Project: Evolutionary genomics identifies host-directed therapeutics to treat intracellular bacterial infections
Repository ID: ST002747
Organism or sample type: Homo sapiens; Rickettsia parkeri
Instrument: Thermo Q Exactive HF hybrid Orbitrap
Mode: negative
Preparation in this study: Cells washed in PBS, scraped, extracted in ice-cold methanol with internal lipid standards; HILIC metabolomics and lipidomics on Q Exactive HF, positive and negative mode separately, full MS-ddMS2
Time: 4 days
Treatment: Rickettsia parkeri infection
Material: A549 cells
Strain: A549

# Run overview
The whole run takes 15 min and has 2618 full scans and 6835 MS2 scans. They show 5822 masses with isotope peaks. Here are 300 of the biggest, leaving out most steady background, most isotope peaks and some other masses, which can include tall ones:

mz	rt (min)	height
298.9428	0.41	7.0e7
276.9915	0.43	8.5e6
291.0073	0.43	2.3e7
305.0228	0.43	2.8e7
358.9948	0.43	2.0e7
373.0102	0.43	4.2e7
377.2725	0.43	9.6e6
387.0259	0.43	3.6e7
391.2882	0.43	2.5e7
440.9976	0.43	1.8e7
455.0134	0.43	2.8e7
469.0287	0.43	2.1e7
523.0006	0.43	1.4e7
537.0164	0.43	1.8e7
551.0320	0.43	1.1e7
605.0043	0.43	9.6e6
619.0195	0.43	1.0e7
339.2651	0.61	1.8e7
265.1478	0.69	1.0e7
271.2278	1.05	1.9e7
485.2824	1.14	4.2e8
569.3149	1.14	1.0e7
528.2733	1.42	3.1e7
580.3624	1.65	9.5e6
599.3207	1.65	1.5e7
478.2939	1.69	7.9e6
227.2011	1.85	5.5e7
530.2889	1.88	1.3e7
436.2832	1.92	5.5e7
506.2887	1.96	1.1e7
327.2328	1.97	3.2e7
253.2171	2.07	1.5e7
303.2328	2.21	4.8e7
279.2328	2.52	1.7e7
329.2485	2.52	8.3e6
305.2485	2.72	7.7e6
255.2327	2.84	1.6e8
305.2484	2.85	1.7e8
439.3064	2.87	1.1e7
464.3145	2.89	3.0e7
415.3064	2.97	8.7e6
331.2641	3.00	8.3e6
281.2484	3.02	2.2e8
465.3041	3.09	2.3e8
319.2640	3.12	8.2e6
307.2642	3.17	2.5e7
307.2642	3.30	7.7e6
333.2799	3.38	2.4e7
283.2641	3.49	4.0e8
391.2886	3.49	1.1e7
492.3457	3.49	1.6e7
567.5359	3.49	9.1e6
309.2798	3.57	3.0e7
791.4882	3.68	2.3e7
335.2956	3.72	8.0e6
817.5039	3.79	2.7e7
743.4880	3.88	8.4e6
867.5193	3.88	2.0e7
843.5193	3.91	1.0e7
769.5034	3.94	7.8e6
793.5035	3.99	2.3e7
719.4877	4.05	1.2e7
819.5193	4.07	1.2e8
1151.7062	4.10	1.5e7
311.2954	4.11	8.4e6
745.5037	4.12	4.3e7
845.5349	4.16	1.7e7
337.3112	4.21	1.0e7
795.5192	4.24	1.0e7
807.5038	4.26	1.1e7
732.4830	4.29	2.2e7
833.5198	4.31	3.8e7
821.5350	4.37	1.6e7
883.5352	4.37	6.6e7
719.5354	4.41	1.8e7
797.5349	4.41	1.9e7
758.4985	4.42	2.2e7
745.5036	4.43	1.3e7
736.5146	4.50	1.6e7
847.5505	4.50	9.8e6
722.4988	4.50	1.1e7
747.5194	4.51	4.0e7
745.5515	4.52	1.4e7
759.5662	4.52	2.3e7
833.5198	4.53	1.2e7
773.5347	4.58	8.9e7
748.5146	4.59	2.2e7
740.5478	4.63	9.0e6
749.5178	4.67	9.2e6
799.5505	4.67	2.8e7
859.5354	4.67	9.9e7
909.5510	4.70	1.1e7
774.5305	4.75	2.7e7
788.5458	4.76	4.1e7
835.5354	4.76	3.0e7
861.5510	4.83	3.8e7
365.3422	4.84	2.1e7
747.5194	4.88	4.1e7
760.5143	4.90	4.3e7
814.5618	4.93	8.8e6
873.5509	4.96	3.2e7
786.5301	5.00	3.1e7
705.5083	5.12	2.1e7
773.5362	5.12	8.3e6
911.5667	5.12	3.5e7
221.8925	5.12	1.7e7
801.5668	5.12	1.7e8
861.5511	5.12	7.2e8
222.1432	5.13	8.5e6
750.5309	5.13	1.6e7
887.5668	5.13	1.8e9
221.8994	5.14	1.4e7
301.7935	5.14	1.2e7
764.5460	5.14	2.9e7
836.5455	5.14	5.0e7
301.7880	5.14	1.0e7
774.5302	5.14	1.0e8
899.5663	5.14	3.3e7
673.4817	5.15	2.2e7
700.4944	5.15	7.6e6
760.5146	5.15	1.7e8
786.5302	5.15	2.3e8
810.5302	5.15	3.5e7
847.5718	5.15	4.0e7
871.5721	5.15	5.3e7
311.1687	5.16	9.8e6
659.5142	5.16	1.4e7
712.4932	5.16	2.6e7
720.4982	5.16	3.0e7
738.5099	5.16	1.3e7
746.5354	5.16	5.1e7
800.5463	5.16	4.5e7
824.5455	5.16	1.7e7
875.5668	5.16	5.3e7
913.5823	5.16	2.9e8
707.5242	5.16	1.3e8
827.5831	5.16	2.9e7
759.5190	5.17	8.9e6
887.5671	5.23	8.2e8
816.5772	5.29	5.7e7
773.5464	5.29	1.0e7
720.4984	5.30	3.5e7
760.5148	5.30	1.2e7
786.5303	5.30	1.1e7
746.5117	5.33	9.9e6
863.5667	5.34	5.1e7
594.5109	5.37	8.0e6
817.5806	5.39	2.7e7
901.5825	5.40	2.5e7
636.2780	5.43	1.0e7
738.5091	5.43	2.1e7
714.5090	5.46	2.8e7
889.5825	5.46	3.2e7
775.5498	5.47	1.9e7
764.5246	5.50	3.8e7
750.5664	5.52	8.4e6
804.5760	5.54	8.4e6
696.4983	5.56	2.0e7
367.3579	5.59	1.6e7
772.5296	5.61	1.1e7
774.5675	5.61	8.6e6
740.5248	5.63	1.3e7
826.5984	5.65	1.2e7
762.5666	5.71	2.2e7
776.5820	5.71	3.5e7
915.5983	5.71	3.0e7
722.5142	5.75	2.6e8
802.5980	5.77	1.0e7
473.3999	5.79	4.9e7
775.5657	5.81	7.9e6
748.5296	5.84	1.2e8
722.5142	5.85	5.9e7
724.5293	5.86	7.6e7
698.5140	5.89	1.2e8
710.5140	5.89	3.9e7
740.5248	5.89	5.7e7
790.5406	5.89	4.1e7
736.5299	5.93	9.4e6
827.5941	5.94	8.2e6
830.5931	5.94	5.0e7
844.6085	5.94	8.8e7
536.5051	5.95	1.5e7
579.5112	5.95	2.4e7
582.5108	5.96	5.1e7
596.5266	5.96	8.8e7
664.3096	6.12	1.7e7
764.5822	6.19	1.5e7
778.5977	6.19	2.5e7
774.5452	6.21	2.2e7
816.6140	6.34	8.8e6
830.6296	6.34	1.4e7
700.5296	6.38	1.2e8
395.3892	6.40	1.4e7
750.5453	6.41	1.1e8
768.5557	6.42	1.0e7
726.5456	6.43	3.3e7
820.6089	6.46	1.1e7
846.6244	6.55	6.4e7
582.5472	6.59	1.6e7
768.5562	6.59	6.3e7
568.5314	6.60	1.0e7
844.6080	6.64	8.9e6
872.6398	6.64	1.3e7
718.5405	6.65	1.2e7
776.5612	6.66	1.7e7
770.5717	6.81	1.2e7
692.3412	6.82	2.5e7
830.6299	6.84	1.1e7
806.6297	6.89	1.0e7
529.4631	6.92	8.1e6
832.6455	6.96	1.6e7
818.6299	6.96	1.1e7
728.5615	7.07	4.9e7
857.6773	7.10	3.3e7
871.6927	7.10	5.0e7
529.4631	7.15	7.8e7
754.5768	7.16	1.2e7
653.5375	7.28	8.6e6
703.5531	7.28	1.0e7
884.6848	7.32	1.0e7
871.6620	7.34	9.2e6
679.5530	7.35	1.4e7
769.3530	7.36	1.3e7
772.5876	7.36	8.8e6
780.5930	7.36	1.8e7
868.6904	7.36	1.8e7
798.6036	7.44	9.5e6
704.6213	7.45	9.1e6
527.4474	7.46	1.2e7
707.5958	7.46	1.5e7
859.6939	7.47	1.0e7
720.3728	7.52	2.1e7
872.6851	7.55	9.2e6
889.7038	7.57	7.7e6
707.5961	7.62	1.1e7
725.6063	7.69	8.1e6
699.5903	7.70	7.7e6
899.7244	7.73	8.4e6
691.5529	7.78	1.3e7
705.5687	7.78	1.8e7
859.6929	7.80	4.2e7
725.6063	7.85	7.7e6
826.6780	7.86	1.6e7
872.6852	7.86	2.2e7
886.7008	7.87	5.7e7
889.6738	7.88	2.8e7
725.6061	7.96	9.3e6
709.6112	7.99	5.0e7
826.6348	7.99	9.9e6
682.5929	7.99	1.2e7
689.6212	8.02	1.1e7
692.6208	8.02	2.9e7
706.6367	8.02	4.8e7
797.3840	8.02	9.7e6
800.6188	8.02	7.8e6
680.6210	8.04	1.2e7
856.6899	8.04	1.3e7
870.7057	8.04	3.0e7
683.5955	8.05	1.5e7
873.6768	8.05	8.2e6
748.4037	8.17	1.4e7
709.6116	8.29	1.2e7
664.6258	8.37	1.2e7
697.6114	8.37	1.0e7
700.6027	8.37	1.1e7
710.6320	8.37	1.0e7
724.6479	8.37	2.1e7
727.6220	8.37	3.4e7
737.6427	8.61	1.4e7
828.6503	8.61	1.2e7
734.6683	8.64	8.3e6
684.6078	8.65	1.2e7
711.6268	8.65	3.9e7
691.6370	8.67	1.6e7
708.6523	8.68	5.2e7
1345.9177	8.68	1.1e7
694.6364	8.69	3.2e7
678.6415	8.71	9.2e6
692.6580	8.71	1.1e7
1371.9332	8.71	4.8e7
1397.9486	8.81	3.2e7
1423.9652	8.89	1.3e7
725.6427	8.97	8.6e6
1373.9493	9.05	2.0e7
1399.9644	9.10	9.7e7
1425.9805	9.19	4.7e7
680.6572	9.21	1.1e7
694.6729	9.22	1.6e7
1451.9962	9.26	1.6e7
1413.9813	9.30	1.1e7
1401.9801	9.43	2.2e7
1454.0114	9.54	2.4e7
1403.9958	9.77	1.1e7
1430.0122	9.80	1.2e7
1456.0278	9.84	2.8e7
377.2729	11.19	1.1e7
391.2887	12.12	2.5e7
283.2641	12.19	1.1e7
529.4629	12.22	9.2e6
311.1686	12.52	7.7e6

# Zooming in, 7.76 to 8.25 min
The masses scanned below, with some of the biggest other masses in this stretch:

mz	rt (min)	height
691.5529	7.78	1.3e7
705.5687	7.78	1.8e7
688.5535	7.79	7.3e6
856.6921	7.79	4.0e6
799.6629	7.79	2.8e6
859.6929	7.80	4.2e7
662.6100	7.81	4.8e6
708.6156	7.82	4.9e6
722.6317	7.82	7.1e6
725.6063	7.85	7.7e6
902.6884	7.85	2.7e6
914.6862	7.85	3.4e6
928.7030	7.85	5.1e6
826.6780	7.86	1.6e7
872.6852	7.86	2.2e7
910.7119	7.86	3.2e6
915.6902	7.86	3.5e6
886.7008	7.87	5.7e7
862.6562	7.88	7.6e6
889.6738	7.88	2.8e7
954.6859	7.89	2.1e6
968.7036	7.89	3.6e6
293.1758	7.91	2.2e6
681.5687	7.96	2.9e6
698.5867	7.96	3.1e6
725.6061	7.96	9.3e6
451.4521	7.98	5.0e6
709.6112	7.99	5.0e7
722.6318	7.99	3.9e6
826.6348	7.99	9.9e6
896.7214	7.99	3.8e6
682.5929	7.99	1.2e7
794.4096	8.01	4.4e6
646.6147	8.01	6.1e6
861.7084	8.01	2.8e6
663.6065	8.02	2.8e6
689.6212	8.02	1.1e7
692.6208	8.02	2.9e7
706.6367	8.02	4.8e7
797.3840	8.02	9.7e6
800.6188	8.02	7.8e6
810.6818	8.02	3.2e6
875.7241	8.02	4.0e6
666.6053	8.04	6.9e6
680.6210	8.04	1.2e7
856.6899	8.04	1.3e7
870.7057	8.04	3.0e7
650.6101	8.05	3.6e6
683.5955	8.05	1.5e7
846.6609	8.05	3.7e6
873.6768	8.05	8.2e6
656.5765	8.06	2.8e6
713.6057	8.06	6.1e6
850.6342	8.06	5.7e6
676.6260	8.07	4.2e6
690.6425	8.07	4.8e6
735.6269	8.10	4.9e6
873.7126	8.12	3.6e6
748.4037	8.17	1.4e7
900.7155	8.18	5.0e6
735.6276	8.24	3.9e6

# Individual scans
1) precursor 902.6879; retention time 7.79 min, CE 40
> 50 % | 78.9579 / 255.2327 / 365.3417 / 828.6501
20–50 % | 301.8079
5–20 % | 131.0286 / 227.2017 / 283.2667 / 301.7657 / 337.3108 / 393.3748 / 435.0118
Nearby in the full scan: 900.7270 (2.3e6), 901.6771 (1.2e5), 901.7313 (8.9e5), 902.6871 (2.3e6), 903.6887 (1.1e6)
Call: phosphatidylcholine; PC 16:0_24:1; C48H94NO8P; [M+CH3COO]-.
Peak formulas, by exact mass:
  m/z 828.6501 C47H91NO8P- loss of C3H6O2
  m/z 365.3417 C24H45O2-
  m/z 337.3108 C22H41O2-
  m/z 255.2327 C16H31O2-
  m/z 227.2017 C14H27O2-

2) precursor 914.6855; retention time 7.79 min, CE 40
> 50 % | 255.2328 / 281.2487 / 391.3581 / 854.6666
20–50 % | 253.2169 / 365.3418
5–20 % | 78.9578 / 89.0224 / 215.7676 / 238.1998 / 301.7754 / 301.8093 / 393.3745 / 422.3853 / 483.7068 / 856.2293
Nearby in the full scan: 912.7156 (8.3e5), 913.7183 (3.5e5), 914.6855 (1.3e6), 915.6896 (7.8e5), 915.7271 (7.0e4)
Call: Lipid: PC 42:2 (C50H96NO8P, [M+HCOO]-).
Peak formulas, by exact mass:
  m/z 393.3745 C26H49O2-
  m/z 391.3581 C26H47O2-
  m/z 365.3418 C24H45O2-
  m/z 281.2487 C18H33O2-
  m/z 255.2328 C16H31O2-
  m/z 253.2169 C16H29O2-

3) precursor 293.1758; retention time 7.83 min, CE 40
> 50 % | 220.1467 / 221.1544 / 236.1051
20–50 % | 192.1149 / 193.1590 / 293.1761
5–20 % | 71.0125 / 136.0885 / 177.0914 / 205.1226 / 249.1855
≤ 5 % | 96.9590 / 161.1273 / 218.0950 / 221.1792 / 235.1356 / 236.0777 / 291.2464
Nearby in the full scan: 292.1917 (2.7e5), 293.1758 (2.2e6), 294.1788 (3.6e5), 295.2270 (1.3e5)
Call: The ion is best explained as C17H25O4-.
Peak formulas, by exact mass:
  m/z 293.1761 precursor
  m/z 249.1855 C16H25O2- loss of CO2
  m/z 236.1051 C13H16O4-•
  m/z 221.1544 C14H21O2- loss of C3H4O2
  m/z 220.1467 C14H20O2-•
  m/z 205.1226 C13H17O2- loss of C4H8O2
  m/z 193.1590 C13H21O-
  m/z 192.1149 C12H16O2-•
  m/z 177.0914 C11H13O2-
  m/z 136.0885 C9H12O-•

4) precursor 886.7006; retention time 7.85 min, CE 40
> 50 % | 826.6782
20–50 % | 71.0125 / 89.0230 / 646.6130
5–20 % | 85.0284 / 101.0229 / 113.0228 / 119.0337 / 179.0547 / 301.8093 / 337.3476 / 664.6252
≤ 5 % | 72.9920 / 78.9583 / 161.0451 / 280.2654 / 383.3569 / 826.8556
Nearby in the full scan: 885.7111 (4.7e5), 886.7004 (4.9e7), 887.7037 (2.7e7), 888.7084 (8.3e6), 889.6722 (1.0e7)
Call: Composition C50H96NO11-; not identified further.

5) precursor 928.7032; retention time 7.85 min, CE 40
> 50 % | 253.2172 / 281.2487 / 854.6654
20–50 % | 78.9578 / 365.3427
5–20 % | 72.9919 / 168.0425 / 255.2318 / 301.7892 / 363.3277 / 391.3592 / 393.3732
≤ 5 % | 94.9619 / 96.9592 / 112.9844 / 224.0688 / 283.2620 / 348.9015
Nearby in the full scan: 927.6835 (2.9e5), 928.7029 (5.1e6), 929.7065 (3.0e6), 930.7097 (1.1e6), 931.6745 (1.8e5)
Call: Appears at about the same time as scan 2, and the two masses fit one molecule, C50H96NO8P, as [M+HCOO]- there and [M+CH3COO]- here. Fragments are those of a phosphatidylcholine. Mass fits PC 42:2, C50H96NO8P, as [M+CH3COO]-.
Peak formulas, by exact mass:
  m/z 854.6654 C49H93NO8P- loss of C3H6O2
  m/z 393.3732 C26H49O2-
  m/z 365.3427 C24H45O2-
  m/z 281.2487 C18H33O2-
  m/z 255.2318 C16H31O2-
  m/z 253.2172 C16H29O2-
  m/z 168.0425 C4H11NO4P-

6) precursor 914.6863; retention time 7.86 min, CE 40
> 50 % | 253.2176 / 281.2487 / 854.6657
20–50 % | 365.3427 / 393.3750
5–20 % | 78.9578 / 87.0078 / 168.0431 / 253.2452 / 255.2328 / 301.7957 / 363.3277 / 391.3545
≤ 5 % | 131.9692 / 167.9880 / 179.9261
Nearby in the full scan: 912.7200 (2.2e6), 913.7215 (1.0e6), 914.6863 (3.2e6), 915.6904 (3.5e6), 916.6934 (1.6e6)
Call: Level 3: PC 42:2 | C50H96NO8P | [M+HCOO]-. Only the total of carbons and double bonds is known.
Peak formulas, by exact mass:
  m/z 854.6657 C49H93NO8P- loss of C2H4O2
  m/z 365.3427 C24H45O2-
  m/z 281.2487 C18H33O2-
  m/z 255.2328 C16H31O2-
  m/z 253.2176 C16H29O2-
  m/z 168.0431 C4H11NO4P-
  m/z 87.0078 C3H3O3-

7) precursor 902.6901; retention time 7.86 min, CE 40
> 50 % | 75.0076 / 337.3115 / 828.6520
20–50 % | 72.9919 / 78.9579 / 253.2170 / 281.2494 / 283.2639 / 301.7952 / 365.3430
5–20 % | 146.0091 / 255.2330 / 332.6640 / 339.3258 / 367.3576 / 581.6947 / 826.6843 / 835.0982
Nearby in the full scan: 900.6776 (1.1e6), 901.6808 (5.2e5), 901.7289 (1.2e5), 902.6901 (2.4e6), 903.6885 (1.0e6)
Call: phosphatidylcholine; PC 40:1; C48H94NO8P; [M+CH3COO]-.
Peak formulas, by exact mass:
  m/z 367.3576 C24H47O2-
  m/z 365.3430 C24H45O2-
  m/z 339.3258 C22H43O2-
  m/z 337.3115 C22H41O2-
  m/z 283.2639 C18H35O2-
  m/z 255.2330 C16H31O2-
  m/z 253.2170 C16H29O2-
  m/z 146.0091 C4H4NO5-

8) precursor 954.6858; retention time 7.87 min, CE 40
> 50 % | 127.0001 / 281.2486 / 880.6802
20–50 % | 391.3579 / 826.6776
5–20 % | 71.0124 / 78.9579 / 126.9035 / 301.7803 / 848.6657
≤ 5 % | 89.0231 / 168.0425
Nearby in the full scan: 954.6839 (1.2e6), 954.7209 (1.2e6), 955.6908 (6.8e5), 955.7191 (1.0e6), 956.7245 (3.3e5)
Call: Composition C51H97NNaO13-; not identified further. This ion alone may not settle the call.
Peak formulas, by exact mass:
  m/z 826.6776 C48H92NO9-
  m/z 391.3579 C26H47O2-
  m/z 281.2486 C18H33O2-
  m/z 127.0001 C3H4NaO4-

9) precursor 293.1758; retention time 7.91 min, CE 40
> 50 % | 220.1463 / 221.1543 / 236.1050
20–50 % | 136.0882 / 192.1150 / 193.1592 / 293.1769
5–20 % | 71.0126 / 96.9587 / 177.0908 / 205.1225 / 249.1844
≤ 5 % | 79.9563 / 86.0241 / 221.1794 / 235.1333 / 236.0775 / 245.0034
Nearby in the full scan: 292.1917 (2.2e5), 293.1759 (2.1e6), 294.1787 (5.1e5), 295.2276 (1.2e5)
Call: The ion is best explained as C17H25O4-.
Peak formulas, by exact mass:
  m/z 293.1769 precursor
  m/z 236.1050 C13H16O4-•
  m/z 221.1543 C14H21O2- loss of C3H4O2
  m/z 220.1463 C14H20O2-•
  m/z 205.1225 C13H17O2- loss of C4H8O2
  m/z 193.1592 C13H21O-
  m/z 192.1150 C12H16O2-•
  m/z 136.0882 C9H12O-•

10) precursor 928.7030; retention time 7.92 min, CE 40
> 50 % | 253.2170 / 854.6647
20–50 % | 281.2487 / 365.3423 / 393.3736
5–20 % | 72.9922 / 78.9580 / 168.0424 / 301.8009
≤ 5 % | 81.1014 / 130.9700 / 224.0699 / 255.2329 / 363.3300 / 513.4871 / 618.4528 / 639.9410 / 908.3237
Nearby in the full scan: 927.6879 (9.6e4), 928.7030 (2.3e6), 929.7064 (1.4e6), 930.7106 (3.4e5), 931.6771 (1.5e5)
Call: Elutes with scan 2, and together they fit one molecule, C50H96NO8P, as [M+HCOO]- there and [M+CH3COO]- here. Level 3: PC 42:2 | C50H96NO8P | [M+CH3COO]-.
Peak formulas, by exact mass:
  m/z 854.6647 C49H93NO8P- loss of C3H6O2
  m/z 513.4871 C32H65O4-
  m/z 393.3736 C26H49O2-
  m/z 365.3423 C24H45O2-
  m/z 281.2487 C18H33O2-
  m/z 255.2329 C16H31O2-
  m/z 253.2170 C16H29O2-
  m/z 224.0699 C7H15NO5P-
  m/z 168.0424 C4H11NO4P-
  m/z 78.9580 O3P-
  m/z 72.9922 C2HO3-

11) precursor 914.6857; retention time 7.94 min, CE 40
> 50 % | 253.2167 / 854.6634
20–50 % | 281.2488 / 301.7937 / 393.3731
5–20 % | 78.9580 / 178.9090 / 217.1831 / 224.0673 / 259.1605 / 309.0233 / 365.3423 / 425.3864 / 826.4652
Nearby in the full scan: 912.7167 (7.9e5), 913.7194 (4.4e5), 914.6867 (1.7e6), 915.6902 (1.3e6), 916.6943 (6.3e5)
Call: [M+HCOO]- of PC 42:2, C50H96NO8P (rule-based lipid annotation).
Peak formulas, by exact mass:
  m/z 854.6634 C49H93NO8P- loss of C2H4O2
  m/z 393.3731 C26H49O2-
  m/z 365.3423 C24H45O2-
  m/z 281.2488 C18H33O2-
  m/z 253.2167 C16H29O2-
  m/z 78.9580 O3P-

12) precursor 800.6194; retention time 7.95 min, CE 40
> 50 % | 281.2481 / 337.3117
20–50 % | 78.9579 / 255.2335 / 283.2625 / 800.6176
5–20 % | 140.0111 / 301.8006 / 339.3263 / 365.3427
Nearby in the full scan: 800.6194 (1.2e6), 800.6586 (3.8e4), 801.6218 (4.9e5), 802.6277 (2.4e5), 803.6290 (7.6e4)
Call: Level 3: PE 40:1 | C45H88NO8P | [M-H]-.
Peak formulas, by exact mass:
  m/z 800.6176 precursor
  m/z 365.3427 C24H45O2-
  m/z 339.3263 C22H43O2-
  m/z 337.3117 C22H41O2-
  m/z 281.2481 C18H33O2-
  m/z 255.2335 C16H31O2-
  m/z 140.0111 C2H7NO4P-

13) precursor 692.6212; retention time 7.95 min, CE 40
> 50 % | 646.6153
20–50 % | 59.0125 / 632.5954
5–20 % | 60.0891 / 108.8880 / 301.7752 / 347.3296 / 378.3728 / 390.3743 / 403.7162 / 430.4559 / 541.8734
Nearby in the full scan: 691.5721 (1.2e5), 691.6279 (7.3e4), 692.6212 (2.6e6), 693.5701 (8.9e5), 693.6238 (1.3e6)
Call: Composition C43H82NO5-; not identified further.
Peak formulas, by exact mass:
  m/z 646.6153 C42H80NO3- loss of CH2O2
  m/z 390.3743 C26H48NO-
  m/z 378.3728 C25H48NO-

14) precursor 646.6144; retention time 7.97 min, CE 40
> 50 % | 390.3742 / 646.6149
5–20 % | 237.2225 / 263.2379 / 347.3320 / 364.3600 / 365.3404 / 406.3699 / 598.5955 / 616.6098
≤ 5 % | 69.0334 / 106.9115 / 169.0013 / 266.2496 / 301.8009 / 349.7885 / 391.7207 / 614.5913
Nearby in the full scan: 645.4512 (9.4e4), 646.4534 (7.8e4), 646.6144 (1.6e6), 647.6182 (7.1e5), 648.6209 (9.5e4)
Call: Appears at about the same time as scan 13, and the two masses fit one molecule, C42H81NO3, as [M+HCOO]- there and [M-H]- here. The ion is then C42H80NO3-.
Peak formulas, by exact mass:
  m/z 646.6149 precursor
  m/z 390.3742 C26H48NO-
  m/z 347.3320 C24H43O-
  m/z 263.2379 C18H31O-
  m/z 237.2225 C16H29O-

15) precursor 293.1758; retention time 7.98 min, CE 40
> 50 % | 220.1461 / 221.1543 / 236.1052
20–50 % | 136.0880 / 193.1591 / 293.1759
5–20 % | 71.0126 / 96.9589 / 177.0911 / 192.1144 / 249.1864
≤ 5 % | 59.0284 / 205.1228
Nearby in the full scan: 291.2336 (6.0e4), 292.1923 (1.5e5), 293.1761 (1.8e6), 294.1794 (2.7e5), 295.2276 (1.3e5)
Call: Formula only (level 4): ion C17H25O4-; adduct uncertain.
Peak formulas, by exact mass:
  m/z 293.1759 precursor
  m/z 249.1864 C16H25O2- loss of CO2
  m/z 236.1052 C13H16O4-•
  m/z 221.1543 C14H21O2- loss of C3H4O2
  m/z 220.1461 C14H20O2-•
  m/z 205.1228 C13H17O2- loss of C4H8O2
  m/z 193.1591 C13H21O-
  m/z 192.1144 C12H16O2-•
  m/z 177.0911 C11H13O2-

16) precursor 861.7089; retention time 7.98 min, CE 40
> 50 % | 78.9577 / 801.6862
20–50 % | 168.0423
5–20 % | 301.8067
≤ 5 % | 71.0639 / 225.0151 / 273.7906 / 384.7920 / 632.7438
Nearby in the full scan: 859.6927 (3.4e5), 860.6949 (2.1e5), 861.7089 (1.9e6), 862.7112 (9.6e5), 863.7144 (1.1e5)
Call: Lipid: SM 42:0;O2 (C47H97N2O6P, [M+HCOO]-).
Peak formulas, by exact mass:
  m/z 801.6862 C46H94N2O6P- loss of C2H4O2
  m/z 168.0423 C4H11NO4P-

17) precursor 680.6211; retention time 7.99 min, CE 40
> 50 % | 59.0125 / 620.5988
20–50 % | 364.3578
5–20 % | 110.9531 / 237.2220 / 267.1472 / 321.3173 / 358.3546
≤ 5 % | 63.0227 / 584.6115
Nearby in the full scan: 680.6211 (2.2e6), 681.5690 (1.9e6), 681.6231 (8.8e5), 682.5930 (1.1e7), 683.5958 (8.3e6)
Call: Composition C42H82NO5-; not identified further.
Peak formulas, by exact mass:
  m/z 620.5988 C40H78NO3- loss of C2H4O2
  m/z 364.3578 C24H46NO-
  m/z 237.2220 C16H29O-

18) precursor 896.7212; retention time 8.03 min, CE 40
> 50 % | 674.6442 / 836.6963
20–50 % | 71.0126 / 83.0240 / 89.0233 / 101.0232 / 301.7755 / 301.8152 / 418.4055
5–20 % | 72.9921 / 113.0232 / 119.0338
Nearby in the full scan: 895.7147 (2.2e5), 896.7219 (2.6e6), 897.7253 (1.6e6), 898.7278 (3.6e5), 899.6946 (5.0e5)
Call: A weak lead: HexCer 44:2;O2, C50H95NO8, [M+CH3COO]-.
Peak formulas, by exact mass:
  m/z 836.6963 C50H94NO8- loss of C2H4O2
  m/z 674.6442 C44H84NO3-
  m/z 418.4055 C28H52NO-
  m/z 89.0233 C3H5O3-
  m/z 72.9921 C2HO3-

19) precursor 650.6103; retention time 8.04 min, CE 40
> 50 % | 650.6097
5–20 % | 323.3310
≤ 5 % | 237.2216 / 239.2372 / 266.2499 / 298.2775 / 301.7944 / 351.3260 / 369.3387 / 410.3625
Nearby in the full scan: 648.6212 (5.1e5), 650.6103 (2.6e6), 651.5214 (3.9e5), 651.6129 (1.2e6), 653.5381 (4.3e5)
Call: Composition C41H80NO4-; not identified further.
Peak formulas, by exact mass:
  m/z 650.6097 precursor
  m/z 410.3625 C25H48NO3-
  m/z 351.3260 C23H43O2-
  m/z 323.3310 C22H43O-
  m/z 239.2372 C16H31O-
  m/z 237.2216 C16H29O-

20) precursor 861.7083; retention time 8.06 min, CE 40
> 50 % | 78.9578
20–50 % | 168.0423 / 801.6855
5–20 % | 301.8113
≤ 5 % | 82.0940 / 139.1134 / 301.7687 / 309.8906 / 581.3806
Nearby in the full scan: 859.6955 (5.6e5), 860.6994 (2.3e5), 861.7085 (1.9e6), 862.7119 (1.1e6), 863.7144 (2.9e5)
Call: Level 3: SM 42:0;O2 | C47H97N2O6P | [M+HCOO]-.
Peak formulas, by exact mass:
  m/z 801.6855 C46H94N2O6P- loss of C2H4O2
  m/z 168.0423 C4H11NO4P-

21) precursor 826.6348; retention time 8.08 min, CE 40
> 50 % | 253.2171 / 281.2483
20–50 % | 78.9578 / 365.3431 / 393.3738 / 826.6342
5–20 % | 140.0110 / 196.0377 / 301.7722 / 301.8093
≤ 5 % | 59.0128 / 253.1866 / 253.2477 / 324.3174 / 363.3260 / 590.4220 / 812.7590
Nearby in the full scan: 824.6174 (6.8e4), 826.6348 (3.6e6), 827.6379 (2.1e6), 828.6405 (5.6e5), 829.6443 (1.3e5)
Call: PE 42:2, C47H90NO8P, [M-H]-; phosphatidylethanolamine by its class-specific fragments.
Peak formulas, by exact mass:
  m/z 826.6342 precursor
  m/z 393.3738 C26H49O2-
  m/z 365.3431 C24H45O2-
  m/z 363.3260 C24H43O2-
  m/z 281.2483 C18H33O2-
  m/z 253.2171 C16H29O2-
  m/z 196.0377 C5H11NO5P-
  m/z 140.0110 C2H7NO4P-

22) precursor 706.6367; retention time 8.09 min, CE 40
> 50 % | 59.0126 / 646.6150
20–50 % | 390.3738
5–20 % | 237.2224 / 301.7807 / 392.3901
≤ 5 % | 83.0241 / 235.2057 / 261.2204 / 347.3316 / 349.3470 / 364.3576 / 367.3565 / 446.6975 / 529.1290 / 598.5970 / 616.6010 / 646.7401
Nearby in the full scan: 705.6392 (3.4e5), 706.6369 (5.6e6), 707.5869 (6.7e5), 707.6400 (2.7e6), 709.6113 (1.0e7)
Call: Appears at about the same time as scan 13, and the two masses fit one molecule, C42H81NO3, as [M+HCOO]- there and [M+CH3COO]- here. So this ion is probably C44H84NO5-.
Peak formulas, by exact mass:
  m/z 646.6150 C42H80NO3- loss of C2H4O2
  m/z 392.3901 C26H50NO-
  m/z 390.3738 C26H48NO-
  m/z 364.3576 C24H46NO-
  m/z 349.3470 C24H45O-
  m/z 347.3316 C24H43O-
  m/z 237.2224 C16H29O-
  m/z 235.2057 C16H27O-

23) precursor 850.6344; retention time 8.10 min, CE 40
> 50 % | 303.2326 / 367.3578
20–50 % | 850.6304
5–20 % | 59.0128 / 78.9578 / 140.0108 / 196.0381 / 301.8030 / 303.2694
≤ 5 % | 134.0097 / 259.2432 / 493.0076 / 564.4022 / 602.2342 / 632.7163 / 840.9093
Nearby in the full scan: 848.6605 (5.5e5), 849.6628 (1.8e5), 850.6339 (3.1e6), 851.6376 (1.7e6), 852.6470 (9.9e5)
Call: Fragments are those of a phosphatidylethanolamine. Mass fits PE 20:4_24:0, C49H90NO8P, as [M-H]-.
Peak formulas, by exact mass:
  m/z 850.6304 precursor
  m/z 564.4022 C29H59NO7P-
  m/z 367.3578 C24H47O2-
  m/z 303.2694 C21H35O-
  m/z 303.2326 C20H31O2-
  m/z 259.2432 C19H31-
  m/z 196.0381 C5H11NO5P-
  m/z 140.0108 C2H7NO4P-
  m/z 59.0128 C2H3O2-

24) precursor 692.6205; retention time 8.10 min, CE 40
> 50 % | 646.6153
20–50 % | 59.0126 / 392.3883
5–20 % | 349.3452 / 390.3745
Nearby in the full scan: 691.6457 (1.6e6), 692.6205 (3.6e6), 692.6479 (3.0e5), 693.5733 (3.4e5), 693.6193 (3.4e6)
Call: Composition C43H82NO5-; not identified further.
Peak formulas, by exact mass:
  m/z 646.6153 C42H80NO3- loss of CH2O2
  m/z 392.3883 C26H50NO-
  m/z 390.3745 C26H48NO-

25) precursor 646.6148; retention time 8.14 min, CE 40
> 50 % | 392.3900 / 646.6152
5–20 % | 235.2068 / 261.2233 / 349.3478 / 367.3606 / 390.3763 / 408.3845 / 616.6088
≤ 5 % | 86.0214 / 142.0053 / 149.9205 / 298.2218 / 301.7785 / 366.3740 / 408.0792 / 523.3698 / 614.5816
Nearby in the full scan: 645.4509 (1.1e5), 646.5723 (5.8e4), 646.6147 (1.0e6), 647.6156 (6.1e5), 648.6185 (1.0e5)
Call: Appears at about the same time as scan 13, and the two masses fit one molecule, C42H81NO3, as [M+HCOO]- there and [M-H]- here. A weak lead: Cer 42:2;O2, C42H81NO3, [M-H]-.
Peak formulas, by exact mass:
  m/z 646.6152 precursor
  m/z 408.3845 C26H50NO2-
  m/z 392.3900 C26H50NO-
  m/z 366.3740 C24H48NO-
  m/z 349.3478 C24H45O-
  m/z 235.2068 C16H27O-

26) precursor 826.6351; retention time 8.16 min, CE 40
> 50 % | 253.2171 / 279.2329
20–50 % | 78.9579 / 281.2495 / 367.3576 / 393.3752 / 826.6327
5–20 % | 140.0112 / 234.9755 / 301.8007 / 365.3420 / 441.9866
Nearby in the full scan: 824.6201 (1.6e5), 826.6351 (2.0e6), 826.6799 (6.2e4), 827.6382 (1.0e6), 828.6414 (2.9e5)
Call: Level 3: PE 42:2 | C47H90NO8P | [M-H]-.
Peak formulas, by exact mass:
  m/z 826.6327 precursor
  m/z 367.3576 C24H47O2-
  m/z 365.3420 C24H45O2-
  m/z 279.2329 C18H31O2-
  m/z 253.2171 C16H29O2-
  m/z 140.0112 C2H7NO4P-

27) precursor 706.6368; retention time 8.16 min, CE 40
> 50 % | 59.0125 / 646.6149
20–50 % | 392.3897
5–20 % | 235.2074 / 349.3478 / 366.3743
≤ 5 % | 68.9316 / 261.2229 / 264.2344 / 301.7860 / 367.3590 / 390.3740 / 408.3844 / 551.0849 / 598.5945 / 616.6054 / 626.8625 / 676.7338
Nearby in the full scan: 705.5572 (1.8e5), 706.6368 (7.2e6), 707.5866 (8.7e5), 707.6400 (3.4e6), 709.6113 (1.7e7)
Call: Comes out with scan 25, and together they fit one molecule, C42H81NO3, as [M-H]- there and [M+CH3COO]- here. So this ion is probably C44H84NO5-.
Peak formulas, by exact mass:
  m/z 646.6149 C42H80NO3- loss of C2H4O2
  m/z 392.3897 C26H50NO-
  m/z 366.3743 C24H48NO-
  m/z 349.3478 C24H45O-

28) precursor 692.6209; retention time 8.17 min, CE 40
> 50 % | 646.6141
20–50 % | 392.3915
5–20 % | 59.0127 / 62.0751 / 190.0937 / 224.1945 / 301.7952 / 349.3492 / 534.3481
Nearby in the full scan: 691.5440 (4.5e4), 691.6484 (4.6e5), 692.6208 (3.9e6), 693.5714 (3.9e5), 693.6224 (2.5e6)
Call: Elutes with scan 25, and the two masses fit one molecule, C42H81NO3, as [M-H]- there and [M+HCOO]- here. So this ion is probably C43H82NO5-.
Peak formulas, by exact mass:
  m/z 646.6141 C42H80NO3- loss of CH2O2

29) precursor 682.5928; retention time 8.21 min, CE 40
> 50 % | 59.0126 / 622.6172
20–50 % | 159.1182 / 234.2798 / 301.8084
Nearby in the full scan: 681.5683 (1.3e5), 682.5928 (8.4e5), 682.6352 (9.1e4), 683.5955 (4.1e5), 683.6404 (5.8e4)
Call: Elutes with scan 25, and together they fit one molecule, C42H81NO3, as [M-H]- there and [M+Cl]- here. From this scan alone: Likely inorganic or metal-containing ion. This scan alone may not settle the call.

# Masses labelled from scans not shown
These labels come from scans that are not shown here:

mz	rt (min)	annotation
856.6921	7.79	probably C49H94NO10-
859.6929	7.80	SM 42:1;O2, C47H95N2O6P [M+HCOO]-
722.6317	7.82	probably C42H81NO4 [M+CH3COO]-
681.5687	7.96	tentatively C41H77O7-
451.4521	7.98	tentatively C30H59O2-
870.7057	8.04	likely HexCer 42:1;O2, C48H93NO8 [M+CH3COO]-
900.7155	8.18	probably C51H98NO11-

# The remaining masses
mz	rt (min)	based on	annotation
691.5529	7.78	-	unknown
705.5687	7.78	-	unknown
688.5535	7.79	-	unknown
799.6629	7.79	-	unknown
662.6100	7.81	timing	probably [M-H]- of the molecule that gives 722.6317 (C42H81NO4)
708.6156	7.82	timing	probably [M+HCOO]- of the molecule that gives 722.6317 (C42H81NO4)
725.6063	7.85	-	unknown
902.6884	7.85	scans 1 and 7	PC 16:0_24:1, C48H94NO8P [M+CH3COO]-
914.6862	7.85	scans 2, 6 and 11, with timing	probably [M+HCOO]- of the molecule that gives 928.7030 (PC 42:2)
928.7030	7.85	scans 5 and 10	PC 42:2, C50H96NO8P [M+CH3COO]-
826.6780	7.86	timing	probably [M-H]- of the molecule that gives 886.7008 (C48H93NO9)
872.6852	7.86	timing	probably [M+HCOO]- of the molecule that gives 886.7008 (C48H93NO9)
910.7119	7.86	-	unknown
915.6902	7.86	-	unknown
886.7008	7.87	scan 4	probably C50H96NO11-, which with 826.6780, 872.6852, 862.6562 and 889.6738 fits [M+CH3COO]- of C48H93NO9
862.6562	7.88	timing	probably [M+Cl]- of the molecule that gives 886.7008 (C48H93NO9)
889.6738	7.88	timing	probably [M+NO3]- of the molecule that gives 886.7008 (C48H93NO9)
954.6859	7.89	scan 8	probably C51H97NNaO13-
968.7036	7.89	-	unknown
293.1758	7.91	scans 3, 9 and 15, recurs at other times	C17H25O4- (perhaps background, or a peak's tail)
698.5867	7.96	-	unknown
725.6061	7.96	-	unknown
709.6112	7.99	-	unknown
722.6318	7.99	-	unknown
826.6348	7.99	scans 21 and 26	PE 42:2, C47H90NO8P [M-H]-
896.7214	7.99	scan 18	tentatively HexCer 44:2;O2, C50H95NO8 [M+CH3COO]-
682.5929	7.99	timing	probably [M+Cl]- of the molecule that gives 646.6147 (tentatively Cer 42:2;O2)
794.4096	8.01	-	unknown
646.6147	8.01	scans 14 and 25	tentatively Cer 42:2;O2, C42H81NO3 [M-H]-
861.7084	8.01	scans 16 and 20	SM 42:0;O2, C47H97N2O6P [M+HCOO]-
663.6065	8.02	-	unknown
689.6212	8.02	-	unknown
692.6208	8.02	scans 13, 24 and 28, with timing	probably [M+HCOO]- of the molecule that gives 646.6147 (tentatively Cer 42:2;O2)
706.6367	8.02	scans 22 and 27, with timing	probably [M+CH3COO]- of the molecule that gives 646.6147 (tentatively Cer 42:2;O2)
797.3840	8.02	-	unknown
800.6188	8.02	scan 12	PE 40:1, C45H88NO8P [M-H]-
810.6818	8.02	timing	probably [M-H]- of the molecule that gives 870.7057 (likely HexCer 42:1;O2)
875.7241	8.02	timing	probably [M+CH3COO]- of the molecule that gives 861.7084 (SM 42:0;O2)
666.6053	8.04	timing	probably [M+HCOO]- of the molecule that gives 680.6210 (C40H79NO3)
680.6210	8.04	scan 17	C42H82NO5-, which with 666.6053, 656.5765 and 683.5955 fits [M+CH3COO]- of C40H79NO3
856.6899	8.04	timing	probably [M+HCOO]- of the molecule that gives 870.7057 (likely HexCer 42:1;O2)
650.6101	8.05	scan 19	C41H80NO4-
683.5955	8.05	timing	probably [M+NO3]- of the molecule that gives 680.6210 (C40H79NO3)
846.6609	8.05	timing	probably [M+Cl]- of the molecule that gives 870.7057 (likely HexCer 42:1;O2)
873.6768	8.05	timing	probably [M+NO3]- of the molecule that gives 870.7057 (likely HexCer 42:1;O2)
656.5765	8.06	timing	probably [M+Cl]- of the molecule that gives 680.6210 (C40H79NO3)
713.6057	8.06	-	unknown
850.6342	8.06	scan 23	PE 20:4_24:0, C49H90NO8P [M-H]-
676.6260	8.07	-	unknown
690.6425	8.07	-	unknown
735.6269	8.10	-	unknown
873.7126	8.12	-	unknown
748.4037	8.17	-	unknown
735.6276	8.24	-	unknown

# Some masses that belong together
- At 7.82 min, 3 masses probably come from one molecule, C42H81NO4: 722.6317 [M+CH3COO]-, 662.6100 [M-H]- and 708.6156 [M+HCOO]-.
- At 7.85 min, 2 masses probably come from one molecule, PC 42:2 (C50H96NO8P): 928.7030 [M+CH3COO]- and 914.6862 [M+HCOO]-.
- At 7.87 min, 5 masses probably come from one molecule, C48H93NO9: 886.7008 [M+CH3COO]-, 826.6780 [M-H]-, 872.6852 [M+HCOO]-, 862.6562 [M+Cl]- and 889.6738 [M+NO3]-.
- At 8.01 min, 2 masses probably come from one molecule, SM 42:0;O2 (C47H97N2O6P): 861.7084 [M+HCOO]- and 875.7241 [M+CH3COO]-.
- At 8.01 min, 4 masses probably come from one molecule, tentatively Cer 42:2;O2 (C42H81NO3): 646.6147 [M-H]-, 692.6208 [M+HCOO]-, 706.6367 [M+CH3COO]- and 682.5929 [M+Cl]-.
- At 8.04 min, 5 masses probably come from one molecule, likely HexCer 42:1;O2 (C48H93NO8): 870.7057 [M+CH3COO]-, 810.6818 [M-H]-, 856.6899 [M+HCOO]-, 846.6609 [M+Cl]- and 873.6768 [M+NO3]-.
- At 8.04 min, 4 masses probably come from one molecule, C40H79NO3: 680.6210 [M+CH3COO]-, 666.6053 [M+HCOO]-, 656.5765 [M+Cl]- and 683.5955 [M+NO3]-.